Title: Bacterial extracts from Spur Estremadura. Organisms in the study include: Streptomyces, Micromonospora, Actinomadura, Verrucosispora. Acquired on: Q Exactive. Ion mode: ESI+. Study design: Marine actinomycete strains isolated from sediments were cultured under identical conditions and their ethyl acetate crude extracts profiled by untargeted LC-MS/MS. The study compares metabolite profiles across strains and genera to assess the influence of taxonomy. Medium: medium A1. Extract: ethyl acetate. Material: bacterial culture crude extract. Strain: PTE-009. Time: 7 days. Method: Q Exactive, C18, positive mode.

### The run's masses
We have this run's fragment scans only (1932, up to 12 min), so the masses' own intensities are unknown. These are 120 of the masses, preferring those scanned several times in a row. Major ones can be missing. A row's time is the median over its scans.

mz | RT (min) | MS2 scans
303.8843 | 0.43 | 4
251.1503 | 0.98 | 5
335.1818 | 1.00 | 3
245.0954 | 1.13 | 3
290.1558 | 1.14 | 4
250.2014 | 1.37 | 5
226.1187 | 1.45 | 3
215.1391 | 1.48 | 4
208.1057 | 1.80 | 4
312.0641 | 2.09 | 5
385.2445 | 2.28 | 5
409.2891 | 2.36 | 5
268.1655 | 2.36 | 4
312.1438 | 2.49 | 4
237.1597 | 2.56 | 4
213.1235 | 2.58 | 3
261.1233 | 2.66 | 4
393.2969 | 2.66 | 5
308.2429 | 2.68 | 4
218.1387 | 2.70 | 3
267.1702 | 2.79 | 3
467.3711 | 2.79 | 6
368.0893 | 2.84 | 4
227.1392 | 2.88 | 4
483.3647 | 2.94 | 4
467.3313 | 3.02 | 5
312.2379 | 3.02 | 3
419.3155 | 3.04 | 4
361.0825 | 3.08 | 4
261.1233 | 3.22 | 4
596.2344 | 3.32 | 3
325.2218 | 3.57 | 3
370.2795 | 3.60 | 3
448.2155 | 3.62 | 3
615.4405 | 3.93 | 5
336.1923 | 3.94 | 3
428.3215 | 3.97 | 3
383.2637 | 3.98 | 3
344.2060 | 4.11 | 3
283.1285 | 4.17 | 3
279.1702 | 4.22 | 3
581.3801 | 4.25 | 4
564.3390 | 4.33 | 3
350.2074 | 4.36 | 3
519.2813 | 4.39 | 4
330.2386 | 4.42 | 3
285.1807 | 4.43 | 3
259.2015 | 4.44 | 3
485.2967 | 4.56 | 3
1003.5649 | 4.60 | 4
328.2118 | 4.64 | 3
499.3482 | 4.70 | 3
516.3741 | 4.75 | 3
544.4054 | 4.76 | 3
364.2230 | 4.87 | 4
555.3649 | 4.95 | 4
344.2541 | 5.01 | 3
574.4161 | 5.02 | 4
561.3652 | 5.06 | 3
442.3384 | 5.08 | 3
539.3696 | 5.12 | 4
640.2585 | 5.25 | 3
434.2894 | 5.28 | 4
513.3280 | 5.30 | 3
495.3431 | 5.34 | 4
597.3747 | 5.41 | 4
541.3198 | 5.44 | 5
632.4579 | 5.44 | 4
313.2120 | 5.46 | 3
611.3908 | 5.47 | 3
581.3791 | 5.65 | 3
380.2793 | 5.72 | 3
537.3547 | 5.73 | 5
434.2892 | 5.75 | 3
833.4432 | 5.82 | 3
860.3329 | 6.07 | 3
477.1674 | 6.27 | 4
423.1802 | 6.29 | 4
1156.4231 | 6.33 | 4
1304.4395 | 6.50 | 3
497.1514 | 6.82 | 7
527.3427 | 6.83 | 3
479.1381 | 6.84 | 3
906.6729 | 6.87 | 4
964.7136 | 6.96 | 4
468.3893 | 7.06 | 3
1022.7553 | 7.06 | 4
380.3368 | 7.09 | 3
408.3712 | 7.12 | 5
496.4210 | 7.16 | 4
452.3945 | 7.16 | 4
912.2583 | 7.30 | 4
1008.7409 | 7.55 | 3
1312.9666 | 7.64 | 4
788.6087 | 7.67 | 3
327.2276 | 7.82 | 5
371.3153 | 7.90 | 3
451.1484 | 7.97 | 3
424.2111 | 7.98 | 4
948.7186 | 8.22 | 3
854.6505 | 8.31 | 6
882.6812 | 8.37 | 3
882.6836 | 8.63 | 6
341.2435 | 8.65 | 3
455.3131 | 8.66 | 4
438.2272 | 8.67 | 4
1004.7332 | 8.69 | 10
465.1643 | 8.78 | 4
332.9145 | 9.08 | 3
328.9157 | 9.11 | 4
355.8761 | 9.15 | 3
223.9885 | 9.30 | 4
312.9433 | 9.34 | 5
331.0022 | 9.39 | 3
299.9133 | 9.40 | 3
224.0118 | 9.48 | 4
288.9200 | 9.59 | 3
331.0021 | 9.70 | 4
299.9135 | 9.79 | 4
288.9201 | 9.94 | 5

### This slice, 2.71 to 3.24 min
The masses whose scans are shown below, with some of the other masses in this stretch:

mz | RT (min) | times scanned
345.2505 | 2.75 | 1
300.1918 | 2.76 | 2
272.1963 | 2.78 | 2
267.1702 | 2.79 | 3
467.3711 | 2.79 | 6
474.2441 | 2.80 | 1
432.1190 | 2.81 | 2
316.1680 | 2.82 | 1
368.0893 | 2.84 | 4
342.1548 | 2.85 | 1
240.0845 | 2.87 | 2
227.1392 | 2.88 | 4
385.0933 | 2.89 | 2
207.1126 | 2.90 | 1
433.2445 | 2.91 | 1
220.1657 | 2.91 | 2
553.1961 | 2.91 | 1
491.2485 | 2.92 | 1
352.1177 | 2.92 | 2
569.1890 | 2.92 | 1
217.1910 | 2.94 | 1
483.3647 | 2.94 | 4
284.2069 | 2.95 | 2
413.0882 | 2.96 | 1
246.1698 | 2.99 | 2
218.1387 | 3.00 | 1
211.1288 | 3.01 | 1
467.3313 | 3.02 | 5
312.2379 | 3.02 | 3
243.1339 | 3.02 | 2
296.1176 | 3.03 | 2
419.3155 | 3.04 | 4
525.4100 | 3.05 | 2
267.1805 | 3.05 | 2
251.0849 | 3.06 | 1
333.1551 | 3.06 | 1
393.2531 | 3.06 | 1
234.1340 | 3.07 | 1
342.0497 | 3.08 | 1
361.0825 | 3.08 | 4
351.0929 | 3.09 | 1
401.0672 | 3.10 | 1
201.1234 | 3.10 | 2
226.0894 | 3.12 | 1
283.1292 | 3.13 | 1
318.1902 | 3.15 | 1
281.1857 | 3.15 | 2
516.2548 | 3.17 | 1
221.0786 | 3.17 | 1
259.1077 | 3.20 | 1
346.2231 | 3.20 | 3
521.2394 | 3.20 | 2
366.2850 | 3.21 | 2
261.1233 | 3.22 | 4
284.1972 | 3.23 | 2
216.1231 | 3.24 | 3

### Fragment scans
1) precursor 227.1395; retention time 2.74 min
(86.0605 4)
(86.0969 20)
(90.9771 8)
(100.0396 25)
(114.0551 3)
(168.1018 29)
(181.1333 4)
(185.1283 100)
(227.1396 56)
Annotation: The ion is C11H19N2O3+. Estimated probability 0.99.
Peak assignments:
m/z 86.0969 C5H12N+ (C6H7NO3 lost)
m/z 100.0396 C4H6NO2+ (C7H13NO lost)
m/z 168.1018 C9H14NO2+ (C2H5NO lost)
m/z 185.1283 C9H17N2O2+ (C2H2O lost)
m/z 227.1396 C11H19N2O3+ (precursor)

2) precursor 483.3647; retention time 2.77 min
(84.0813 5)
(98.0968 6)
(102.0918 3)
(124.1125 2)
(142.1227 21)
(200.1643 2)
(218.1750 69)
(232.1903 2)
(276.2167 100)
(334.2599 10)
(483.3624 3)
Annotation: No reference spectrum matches. No formula scored well. Small ions: 98.0968 C6H12N+, 84.0813 C5H10N+.

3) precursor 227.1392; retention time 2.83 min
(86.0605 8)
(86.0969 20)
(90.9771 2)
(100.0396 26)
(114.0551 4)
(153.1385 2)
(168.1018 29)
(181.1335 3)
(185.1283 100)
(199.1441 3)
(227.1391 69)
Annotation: The ion is C11H19N2O3+. Estimated probability 0.99.
Peak assignments:
m/z 86.0605 C4H8NO+ (C7H11NO2 lost)
m/z 86.0969 C5H12N+ (C6H7NO3 lost)
m/z 100.0396 C4H6NO2+ (C7H13NO lost)
m/z 168.1018 C9H14NO2+ (C2H5NO lost)
m/z 185.1283 C9H17N2O2+ (C2H2O lost)
m/z 227.1391 C11H19N2O3+ (precursor)

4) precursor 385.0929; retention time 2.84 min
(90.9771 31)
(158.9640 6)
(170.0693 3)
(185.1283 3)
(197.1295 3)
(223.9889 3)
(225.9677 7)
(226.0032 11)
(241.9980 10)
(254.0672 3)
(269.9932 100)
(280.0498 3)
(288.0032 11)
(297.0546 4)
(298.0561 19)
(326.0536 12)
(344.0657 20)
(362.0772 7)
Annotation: Likely iron adduct ion: FeC16H25O7+. Estimated probability 0.58.

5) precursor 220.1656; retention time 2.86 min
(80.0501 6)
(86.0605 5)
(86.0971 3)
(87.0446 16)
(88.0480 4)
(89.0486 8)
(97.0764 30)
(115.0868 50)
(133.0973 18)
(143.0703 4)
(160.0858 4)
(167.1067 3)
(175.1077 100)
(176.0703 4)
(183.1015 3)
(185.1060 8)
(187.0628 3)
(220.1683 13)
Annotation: The ion is C9H22N3O3+. Estimated probability 1.00.
Peak assignments:
m/z 80.0501 C5H6N+
m/z 86.0605 C4H8NO+ (C5H14N2O2 lost)
m/z 87.0446 C4H7O2+ (C5H15N3O lost)
m/z 97.0764 C5H9N2+
m/z 115.0868 C5H11N2O+ (C4H11NO2 lost)
m/z 133.0973 C5H13N2O2+ (C4H9NO lost)
m/z 175.1077 C7H15N2O3+ (C2H7N lost)
m/z 220.1683 C9H22N3O3+ (precursor)

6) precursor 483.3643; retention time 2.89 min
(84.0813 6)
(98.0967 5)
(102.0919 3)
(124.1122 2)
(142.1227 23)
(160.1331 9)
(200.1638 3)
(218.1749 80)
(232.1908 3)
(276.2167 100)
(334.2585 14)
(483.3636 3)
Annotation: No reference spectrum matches. No formula scored well. Small ions: 98.0967 C6H12N+, 84.0813 C5H10N+.

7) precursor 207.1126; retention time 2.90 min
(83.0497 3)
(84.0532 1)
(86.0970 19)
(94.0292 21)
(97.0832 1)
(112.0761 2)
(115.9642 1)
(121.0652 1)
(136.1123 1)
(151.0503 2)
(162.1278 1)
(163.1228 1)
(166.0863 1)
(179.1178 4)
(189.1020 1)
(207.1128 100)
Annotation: C11H15N2O2+; most likely C11H14N2O2 as [M+H]+. No structure assigned. Estimated probability 0.78. Class: Carboxylic acids and derivatives.
Peak assignments:
m/z 83.0497 C5H7O+ (C6H8N2O lost)
m/z 86.0970 C5H12N+ (C6H3NO2 lost)
m/z 94.0292 C5H4NO+ (C6H11NO lost)
m/z 112.0761 C6H10NO+ (C5H5NO lost)
m/z 136.1123 C9H14N+ (C2HNO2 lost)
m/z 151.0503 C7H7N2O2+ (C4H8 lost)
m/z 179.1178 C10H15N2O+ (CO lost)
m/z 207.1128 C11H15N2O2+ (precursor)
Ranked candidates for C11H14N2O2 [M+H]+:
0.43 CC(C)CC1NC(=O)c2cccn2C1=O
0.07 CCC(C)C1NC(=O)c2cccn2C1=O (in silico)
0.50 none of these

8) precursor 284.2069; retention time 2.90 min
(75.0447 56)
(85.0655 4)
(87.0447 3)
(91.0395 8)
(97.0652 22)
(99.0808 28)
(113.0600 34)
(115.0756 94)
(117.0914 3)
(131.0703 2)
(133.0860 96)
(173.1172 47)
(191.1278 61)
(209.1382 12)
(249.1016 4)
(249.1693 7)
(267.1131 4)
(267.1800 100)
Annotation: C12H30NO6+; most likely C12H26O6 as [M+NH4]+. No structure assigned. Estimated probability 0.99.
Peak assignments:
m/z 75.0447 C3H7O2+
m/z 85.0655 C5H9O+
m/z 91.0395 C3H7O3+
m/z 97.0652 C6H9O+
m/z 99.0808 C6H11O+
m/z 113.0600 C6H9O2+
m/z 115.0756 C6H11O2+
m/z 133.0860 C6H13O3+
m/z 173.1172 C9H17O3+
m/z 191.1278 C9H19O4+
m/z 209.1382 C9H21O5+ (C3H9NO lost)
m/z 249.1693 C12H25O5+ (H2O + NH3 lost)
m/z 267.1800 C12H27O6+ (NH3 lost)
Ranked candidates for C12H26O6 [M+NH4]+:
0.23 3-[2,3-bis(3-hydroxypropoxy)propoxy]propan-1-ol, OCCCOCC(COCCCO)OCCCO
0.10 1-[2,3-bis(2-hydroxypropoxy)propoxy]propan-2-ol, CC(O)COCC(COCC(C)O)OCC(C)O
0.67 none of these

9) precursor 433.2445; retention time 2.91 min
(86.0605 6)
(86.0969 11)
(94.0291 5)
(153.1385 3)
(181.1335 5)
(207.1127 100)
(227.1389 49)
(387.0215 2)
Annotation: C22H33N4O5+; most likely C22H32N4O5 as [M+H]+. No structure assigned. Estimated probability 0.73. Class: Carboxylic acids and derivatives.
Peak assignments:
m/z 86.0605 C4H8NO+
m/z 86.0969 C5H12N+
m/z 94.0291 C5H4NO+
m/z 181.1335 C10H17N2O+
m/z 207.1127 C11H15N2O2+
m/z 227.1389 C11H19N2O3+

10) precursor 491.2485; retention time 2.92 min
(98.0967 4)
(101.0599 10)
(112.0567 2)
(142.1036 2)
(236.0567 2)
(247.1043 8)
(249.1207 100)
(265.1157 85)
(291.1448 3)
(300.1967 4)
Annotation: Tentative composition C22H36N4NaO7+. Estimated probability 0.57.
Peak assignments:
m/z 98.0967 C6H12N+
m/z 101.0599 C5H9O2+

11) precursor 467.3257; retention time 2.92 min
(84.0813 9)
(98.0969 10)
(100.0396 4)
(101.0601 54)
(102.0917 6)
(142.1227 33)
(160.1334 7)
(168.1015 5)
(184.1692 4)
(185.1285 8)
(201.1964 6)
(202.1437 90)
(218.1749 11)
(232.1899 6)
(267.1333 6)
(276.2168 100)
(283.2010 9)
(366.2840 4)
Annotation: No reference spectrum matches. No formula scored well. Small ions: 98.0969 C6H12N+, 84.0813 C5H10N+.

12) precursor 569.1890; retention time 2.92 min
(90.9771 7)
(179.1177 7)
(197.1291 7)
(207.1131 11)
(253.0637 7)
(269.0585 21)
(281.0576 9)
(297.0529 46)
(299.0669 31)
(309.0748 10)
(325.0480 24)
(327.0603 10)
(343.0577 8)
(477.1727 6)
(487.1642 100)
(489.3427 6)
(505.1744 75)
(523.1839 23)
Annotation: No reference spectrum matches. Formula candidates: C30H30N2NaO8+ 0.29. Mass differences fit CH2O2 to 523.1839, CH2O2 + H2O to 505.1744.

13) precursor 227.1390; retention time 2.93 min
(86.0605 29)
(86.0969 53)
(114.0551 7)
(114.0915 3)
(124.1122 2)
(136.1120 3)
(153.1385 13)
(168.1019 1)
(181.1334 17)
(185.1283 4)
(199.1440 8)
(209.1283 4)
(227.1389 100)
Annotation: The ion is C11H19N2O3+. Estimated probability 1.00. Class: Carboxylic acids and derivatives.
Peak assignments:
m/z 86.0605 C4H8NO+ (C7H11NO2 lost)
m/z 86.0969 C5H12N+ (C6H7NO3 lost)
m/z 114.0551 C5H8NO2+ (C6H11NO lost)
m/z 114.0915 C6H12NO+ (C5H7NO2 lost)
m/z 136.1120 C9H14N+ (C2H5NO3 lost)
m/z 153.1385 C9H17N2+ (C2H2O3 lost)
m/z 181.1334 C10H17N2O+ (CH2O2 lost)
m/z 185.1283 C9H17N2O2+ (C2H2O lost)
m/z 199.1440 C10H19N2O2+ (CO lost)
m/z 209.1283 C11H17N2O2+ (H2O lost)
m/z 227.1389 C11H19N2O3+ (precursor)

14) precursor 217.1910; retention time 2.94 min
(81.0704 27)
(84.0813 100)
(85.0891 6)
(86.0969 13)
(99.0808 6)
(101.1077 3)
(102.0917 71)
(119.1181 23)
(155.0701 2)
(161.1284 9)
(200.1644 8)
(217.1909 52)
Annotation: C11H25N2O2+; most likely C11H24N2O2 as [M+H]+. No structure assigned. Estimated probability 0.97.
Peak assignments:
m/z 81.0704 C6H9+
m/z 84.0813 C5H10N+ (C6H15NO2 lost)
m/z 86.0969 C5H12N+ (C6H13NO2 lost)
m/z 99.0808 C6H11O+ (C5H14N2O lost)
m/z 102.0917 C5H12NO+ (C6H13NO lost)
m/z 119.1181 C5H15N2O+ (C6H10O lost)
m/z 161.1284 C7H17N2O2+ (C4H8 lost)
m/z 200.1644 C11H22NO2+ (NH3 lost)
m/z 217.1909 C11H25N2O2+ (precursor)
Ranked candidates for C11H24N2O2 [M+H]+:
0.08 CC(C)CCC(=O)N(O)CCCCCN (in silico)
0.03 CCCCCC(=O)N(O)CCCCCN (in silico)
0.89 none of these

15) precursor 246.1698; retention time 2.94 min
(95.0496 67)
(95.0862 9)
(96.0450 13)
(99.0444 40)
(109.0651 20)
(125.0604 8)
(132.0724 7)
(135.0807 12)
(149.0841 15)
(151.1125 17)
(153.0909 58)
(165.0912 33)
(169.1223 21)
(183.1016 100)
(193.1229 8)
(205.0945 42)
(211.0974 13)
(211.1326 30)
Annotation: C12H24NO4+; most likely C12H20O4 as [M+NH4]+. No structure assigned. Estimated probability 0.91.
Peak assignments:
m/z 95.0496 C6H7O+
m/z 95.0862 C7H11+ (C5H13NO4 lost)
m/z 99.0444 C5H7O2+ (C7H17NO2 lost)
m/z 109.0651 C7H9O+
m/z 125.0604 C7H9O2+
m/z 135.0807 C9H11O+
m/z 151.1125 C10H15O+
m/z 153.0909 C9H13O2+
m/z 165.0912 C10H13O2+
m/z 169.1223 C10H17O2+ (C2H7NO2 lost)
m/z 183.1016 C10H15O3+
m/z 193.1229 C12H17O2+ (2 H2O + NH3 lost)
m/z 211.1326 C12H19O3+ (H2O + NH3 lost)

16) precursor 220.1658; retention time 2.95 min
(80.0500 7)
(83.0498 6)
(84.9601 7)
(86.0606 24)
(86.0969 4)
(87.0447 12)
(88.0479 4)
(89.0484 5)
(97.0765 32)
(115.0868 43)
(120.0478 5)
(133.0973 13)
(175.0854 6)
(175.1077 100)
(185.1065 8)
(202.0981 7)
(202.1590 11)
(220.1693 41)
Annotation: The ion is C9H22N3O3+. Estimated probability 1.00.
Peak assignments:
m/z 80.0500 C5H6N+
m/z 83.0498 C5H7O+
m/z 86.0606 C4H8NO+ (C5H14N2O2 lost)
m/z 86.0969 C5H12N+ (C4H10N2O3 lost)
m/z 87.0447 C4H7O2+ (C5H15N3O lost)
m/z 97.0765 C5H9N2+
m/z 115.0868 C5H11N2O+ (C4H11NO2 lost)
m/z 133.0973 C5H13N2O2+ (C4H9NO lost)
m/z 175.1077 C7H15N2O3+ (C2H7N lost)

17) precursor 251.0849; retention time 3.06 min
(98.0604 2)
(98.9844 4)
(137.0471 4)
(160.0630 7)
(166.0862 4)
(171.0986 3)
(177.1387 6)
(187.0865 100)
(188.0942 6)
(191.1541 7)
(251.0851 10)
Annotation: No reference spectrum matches. Formula candidates: C12H15N2O2S+ 0.71. If right, neutral C12H14N2O2S, [M+H]+.

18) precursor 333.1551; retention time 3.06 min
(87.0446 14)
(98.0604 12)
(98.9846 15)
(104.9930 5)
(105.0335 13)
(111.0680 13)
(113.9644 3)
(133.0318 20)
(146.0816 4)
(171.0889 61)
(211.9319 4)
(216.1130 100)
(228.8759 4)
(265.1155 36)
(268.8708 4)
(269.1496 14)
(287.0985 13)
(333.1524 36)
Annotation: Tentative composition C16H21N4O4+. Another ion of the same compound would help confirm this. Estimated probability 0.66.
Peak assignments:
m/z 87.0446 C4H7O2+
m/z 98.0604 C5H8NO+
m/z 105.0335 C7H5O+
m/z 146.0816 C6H12NO3+ (C10H9N3O lost)
m/z 171.0889 C6H11N4O2+ (C10H10O2 lost)
m/z 216.1130 C12H14N3O+ (C4H7NO3 lost)

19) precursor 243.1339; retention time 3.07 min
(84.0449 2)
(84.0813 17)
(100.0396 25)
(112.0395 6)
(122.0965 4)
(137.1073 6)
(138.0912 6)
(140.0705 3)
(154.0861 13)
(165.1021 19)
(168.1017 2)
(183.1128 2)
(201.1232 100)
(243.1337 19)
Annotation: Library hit: UNII-73HDP58ZFK; C11H18N2O4; [M+H]+; CC(=O)N(O)CCCCCN1C(=O)CCC1=O. Ambiguous: CC(=O)N(O)CCCCCn1c(O)ccc1O fits too. Belongs to Organic acids and derivatives > Carboxylic acids and derivatives.
Peak assignments:
m/z 84.0813 C5H10N+ (C6H9NO4 lost)
m/z 100.0396 C4H6NO2+ (C7H13NO2 lost)
m/z 112.0395 C5H6NO2+ (C6H13NO2 lost)
m/z 122.0965 C8H12N+ (C3H7NO4 lost)
m/z 137.1073 C8H13N2+ (C3H6O4 lost)
m/z 138.0912 C8H12NO+ (C3H7NO3 lost)
m/z 140.0705 C7H10NO2+ (C4H9NO2 lost)
m/z 154.0861 C8H12NO2+ (C3H7NO2 lost)
m/z 165.1021 C9H13N2O+ (C2H6O3 lost)
m/z 168.1017 C9H14NO2+ (C2H5NO2 lost)
m/z 183.1128 C9H15N2O2+ (C2H4O2 lost)
m/z 201.1232 C9H17N2O3+ (C2H2O lost)
m/z 243.1337 C11H19N2O4+ (precursor)

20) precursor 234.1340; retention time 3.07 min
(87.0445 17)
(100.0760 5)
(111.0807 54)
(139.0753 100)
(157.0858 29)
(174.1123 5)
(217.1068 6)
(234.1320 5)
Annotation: C10H20NO5+; most likely C10H16O5 as [M+NH4]+. No structure assigned. Estimated probability 0.95.
Peak assignments:
m/z 87.0445 C4H7O2+ (C6H13NO3 lost)
m/z 111.0807 C7H11O+ (C3H9NO4 lost)
m/z 139.0753 C8H11O2+
m/z 157.0858 C8H13O3+ (C2H7NO2 lost)
m/z 174.1123 C8H16NO3+ (C2H4O2 lost)
m/z 217.1068 C10H17O5+ (NH3 lost)
m/z 234.1320 C10H20NO5+ (precursor)

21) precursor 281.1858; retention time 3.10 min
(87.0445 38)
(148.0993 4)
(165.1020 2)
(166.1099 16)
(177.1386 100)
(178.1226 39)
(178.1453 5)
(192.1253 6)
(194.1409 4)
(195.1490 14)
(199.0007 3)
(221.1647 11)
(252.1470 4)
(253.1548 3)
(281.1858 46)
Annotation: C15H25N2O3+; most likely C15H24N2O3 as [M+H]+. No structure assigned. Estimated probability 0.94. Class: Benzene and substituted derivatives.
Peak assignments:
m/z 87.0445 C4H7O2+ (C11H18N2O lost)
m/z 177.1386 C11H17N2+ (C4H8O3 lost)
m/z 178.1226 C11H16NO+ (C4H9NO2 lost)
m/z 178.1453 C8H20NO3+ (C7H5N lost)
m/z 195.1490 C11H19N2O+ (C4H6O2 lost)
m/z 221.1647 C13H21N2O+ (C2H4O2 lost)
m/z 281.1858 C15H25N2O3+ (precursor)

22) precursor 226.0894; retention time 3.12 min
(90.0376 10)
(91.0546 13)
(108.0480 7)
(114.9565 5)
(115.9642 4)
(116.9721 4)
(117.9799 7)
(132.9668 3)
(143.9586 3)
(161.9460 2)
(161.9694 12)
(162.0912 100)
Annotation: C11H16NO2S+; most likely C11H15NO2S as [M+H]+. No structure assigned. Estimated probability 0.97. Class: Benzene and substituted derivatives.
Peak assignments:
m/z 90.0376 C3H8NS+ (C8H8O2 lost)
m/z 91.0546 C7H7+ (C4H9NO2S lost)
m/z 108.0480 C3H10NOS+ (C8H6O lost)
m/z 162.0912 C10H12NO+ (CH4OS lost)

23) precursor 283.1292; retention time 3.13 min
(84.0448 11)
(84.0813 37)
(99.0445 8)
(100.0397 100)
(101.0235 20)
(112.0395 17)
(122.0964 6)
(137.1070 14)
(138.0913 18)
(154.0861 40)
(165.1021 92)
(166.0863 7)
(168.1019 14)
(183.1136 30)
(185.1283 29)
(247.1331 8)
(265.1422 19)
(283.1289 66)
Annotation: The ion is C13H19N2O5+. Estimated probability 0.97.
Peak assignments:
m/z 84.0448 C4H6NO+ (C9H13NO4 lost)
m/z 84.0813 C5H10N+ (C8H9NO5 lost)
m/z 99.0445 C5H7O2+ (C8H12N2O3 lost)
m/z 100.0397 C4H6NO2+ (C9H13NO3 lost)
m/z 101.0235 C4H5O3+ (C9H14N2O2 lost)
m/z 112.0395 C5H6NO2+ (C8H13NO3 lost)
m/z 122.0964 C8H12N+ (C5H7NO5 lost)
m/z 137.1070 C8H13N2+ (C5H6O5 lost)
m/z 138.0913 C8H12NO+ (C5H7NO4 lost)
m/z 154.0861 C8H12NO2+ (C5H7NO3 lost)
m/z 165.1021 C9H13N2O+ (C4H6O4 lost)
m/z 166.0863 C9H12NO2+ (C4H7NO3 lost)
m/z 168.1019 C9H14NO2+ (C4H5NO3 lost)
m/z 183.1136 C9H15N2O2+ (C4H4O3 lost)
m/z 185.1283 C9H17N2O2+ (C4H2O3 lost)
m/z 283.1289 C13H19N2O5+ (precursor)

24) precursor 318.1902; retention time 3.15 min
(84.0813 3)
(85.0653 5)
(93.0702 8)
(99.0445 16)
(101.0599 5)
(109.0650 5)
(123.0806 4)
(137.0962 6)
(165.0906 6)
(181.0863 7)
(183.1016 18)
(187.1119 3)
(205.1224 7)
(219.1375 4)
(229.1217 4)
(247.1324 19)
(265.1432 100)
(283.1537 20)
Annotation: C15H28NO6+; most likely C15H24O6 as [M+NH4]+. No structure assigned. Estimated probability 0.96.
Peak assignments:
m/z 85.0653 C5H9O+
m/z 93.0702 C7H9+
m/z 99.0445 C5H7O2+
m/z 101.0599 C5H9O2+
m/z 109.0650 C7H9O+
m/z 137.0962 C9H13O+ (C6H15NO5 lost)
m/z 165.0906 C10H13O2+
m/z 183.1016 C10H15O3+ (C5H13NO3 lost)
m/z 205.1224 C13H17O2+
m/z 219.1375 C14H19O2+
m/z 229.1217 C15H17O2+
m/z 247.1324 C15H19O3+
m/z 265.1432 C15H21O4+ (2 H2O + NH3 lost)
m/z 283.1537 C15H23O5+ (H2O + NH3 lost)

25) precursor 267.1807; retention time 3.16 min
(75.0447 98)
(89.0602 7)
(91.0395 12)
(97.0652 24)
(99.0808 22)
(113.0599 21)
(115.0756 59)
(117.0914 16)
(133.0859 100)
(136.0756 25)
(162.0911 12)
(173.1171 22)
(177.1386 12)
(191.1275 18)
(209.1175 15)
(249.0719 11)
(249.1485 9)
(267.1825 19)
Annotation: C12H27O6+; most likely C12H26O6 as [M+H]+. No structure assigned. Estimated probability 0.96.
Peak assignments:
m/z 75.0447 C3H7O2+ (C9H20O4 lost)
m/z 89.0602 C4H9O2+ (C8H18O4 lost)
m/z 91.0395 C3H7O3+ (C9H20O3 lost)
m/z 97.0652 C6H9O+
m/z 99.0808 C6H11O+
m/z 113.0599 C6H9O2+
m/z 115.0756 C6H11O2+
m/z 117.0914 C6H13O2+ (C6H14O4 lost)
m/z 133.0859 C6H13O3+ (C6H14O3 lost)
m/z 173.1171 C9H17O3+
m/z 191.1275 C9H19O4+ (C3H8O2 lost)
m/z 267.1825 C12H27O6+ (precursor)
Ranked candidates for C12H26O6 [M+H]+:
0.17 1-[2,3-bis(2-hydroxypropoxy)propoxy]propan-2-ol, CC(O)COCC(COCC(C)O)OCC(C)O
0.07 CC(O)COCC(O)COCC(C)OCC(C)O (in silico)
0.04 3-[2,3-bis(3-hydroxypropoxy)propoxy]propan-1-ol, OCCCOCC(COCCCO)OCCCO
0.04 2-[2,3-bis(2-hydroxypropoxy)propoxy]propan-1-ol, CC(O)COCC(COC(C)CO)OCC(C)O
0.68 none of these

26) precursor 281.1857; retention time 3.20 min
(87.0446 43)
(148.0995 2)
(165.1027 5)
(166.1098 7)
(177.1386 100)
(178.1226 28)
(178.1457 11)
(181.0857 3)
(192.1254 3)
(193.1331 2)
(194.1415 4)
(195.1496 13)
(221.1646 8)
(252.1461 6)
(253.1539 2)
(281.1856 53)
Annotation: C15H25N2O3+; most likely C15H24N2O3 as [M+H]+. No structure assigned. Estimated probability 0.94. Class: Benzene and substituted derivatives.
Peak assignments:
m/z 87.0446 C4H7O2+ (C11H18N2O lost)
m/z 165.1027 C9H13N2O+ (C6H12O2 lost)
m/z 177.1386 C11H17N2+ (C4H8O3 lost)
m/z 178.1226 C11H16NO+ (C4H9NO2 lost)
m/z 178.1457 C8H20NO3+ (C7H5N lost)
m/z 195.1496 C11H19N2O+ (C4H6O2 lost)
m/z 221.1646 C13H21N2O+ (C2H4O2 lost)
m/z 281.1856 C15H25N2O3+ (precursor)

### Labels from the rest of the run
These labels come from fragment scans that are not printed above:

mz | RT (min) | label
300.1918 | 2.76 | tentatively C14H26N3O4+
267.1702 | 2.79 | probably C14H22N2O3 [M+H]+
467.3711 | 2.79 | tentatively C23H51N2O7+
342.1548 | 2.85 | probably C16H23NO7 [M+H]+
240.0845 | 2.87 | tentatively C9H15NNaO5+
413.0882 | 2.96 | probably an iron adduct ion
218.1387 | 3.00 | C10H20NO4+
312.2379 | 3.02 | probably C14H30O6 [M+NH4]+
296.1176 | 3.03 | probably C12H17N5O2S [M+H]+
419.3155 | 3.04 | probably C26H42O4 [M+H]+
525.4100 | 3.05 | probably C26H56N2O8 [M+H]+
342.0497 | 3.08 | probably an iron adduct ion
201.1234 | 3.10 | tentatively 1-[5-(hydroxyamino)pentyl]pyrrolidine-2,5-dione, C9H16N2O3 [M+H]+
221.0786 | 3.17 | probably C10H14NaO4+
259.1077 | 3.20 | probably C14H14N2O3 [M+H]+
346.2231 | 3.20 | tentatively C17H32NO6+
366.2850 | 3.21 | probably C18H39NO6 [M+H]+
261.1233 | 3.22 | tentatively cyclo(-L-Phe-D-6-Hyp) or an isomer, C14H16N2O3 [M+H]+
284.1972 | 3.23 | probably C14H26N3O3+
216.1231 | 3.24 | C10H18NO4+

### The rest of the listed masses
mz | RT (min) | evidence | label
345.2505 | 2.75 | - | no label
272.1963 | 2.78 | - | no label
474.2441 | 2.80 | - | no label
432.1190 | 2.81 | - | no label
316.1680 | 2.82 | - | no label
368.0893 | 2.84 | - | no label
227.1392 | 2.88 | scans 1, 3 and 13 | C11H19N2O3+
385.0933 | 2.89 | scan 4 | probably an iron adduct ion
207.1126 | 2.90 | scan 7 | probably C11H14N2O2 [M+H]+
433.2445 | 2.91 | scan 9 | probably C22H32N4O5 [M+H]+
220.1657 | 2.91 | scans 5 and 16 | C9H22N3O3+
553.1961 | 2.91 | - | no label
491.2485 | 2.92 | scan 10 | tentatively C22H36N4NaO7+
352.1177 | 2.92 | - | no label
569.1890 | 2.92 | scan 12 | no label
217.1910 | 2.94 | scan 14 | probably C11H24N2O2 [M+H]+
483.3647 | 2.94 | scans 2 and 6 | no label
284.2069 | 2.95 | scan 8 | probably C12H26O6 [M+NH4]+
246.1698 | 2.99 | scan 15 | probably C12H20O4 [M+NH4]+
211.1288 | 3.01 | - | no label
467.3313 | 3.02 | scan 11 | no label
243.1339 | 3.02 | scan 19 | putatively UNII-73HDP58ZFK or an isomer, C11H18N2O4 [M+H]+
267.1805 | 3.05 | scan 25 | probably C12H26O6 [M+H]+
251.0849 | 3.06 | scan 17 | no label
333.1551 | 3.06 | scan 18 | tentatively C16H21N4O4+
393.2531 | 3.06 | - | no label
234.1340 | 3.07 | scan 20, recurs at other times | probably C10H16O5 [M+NH4]+ (perhaps background, or a peak's tail)
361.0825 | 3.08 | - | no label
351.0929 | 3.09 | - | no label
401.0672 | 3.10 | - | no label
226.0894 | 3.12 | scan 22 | probably C11H15NO2S [M+H]+
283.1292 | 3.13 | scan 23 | C13H19N2O5+
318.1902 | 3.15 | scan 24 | probably C15H24O6 [M+NH4]+
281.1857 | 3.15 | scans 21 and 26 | probably C15H24N2O3 [M+H]+
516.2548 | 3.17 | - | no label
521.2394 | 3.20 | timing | probably [2M+H]+ of the molecule that gives 261.1233 (tentatively cyclo(-L-Phe-D-6-Hyp) or an isomer)

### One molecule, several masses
- At 3.22 min, 2 masses probably come from one molecule, tentatively cyclo(-L-Phe-D-6-Hyp) or an isomer (C14H16N2O3): 261.1233 [M+H]+ and 521.2394 [2M+H]+.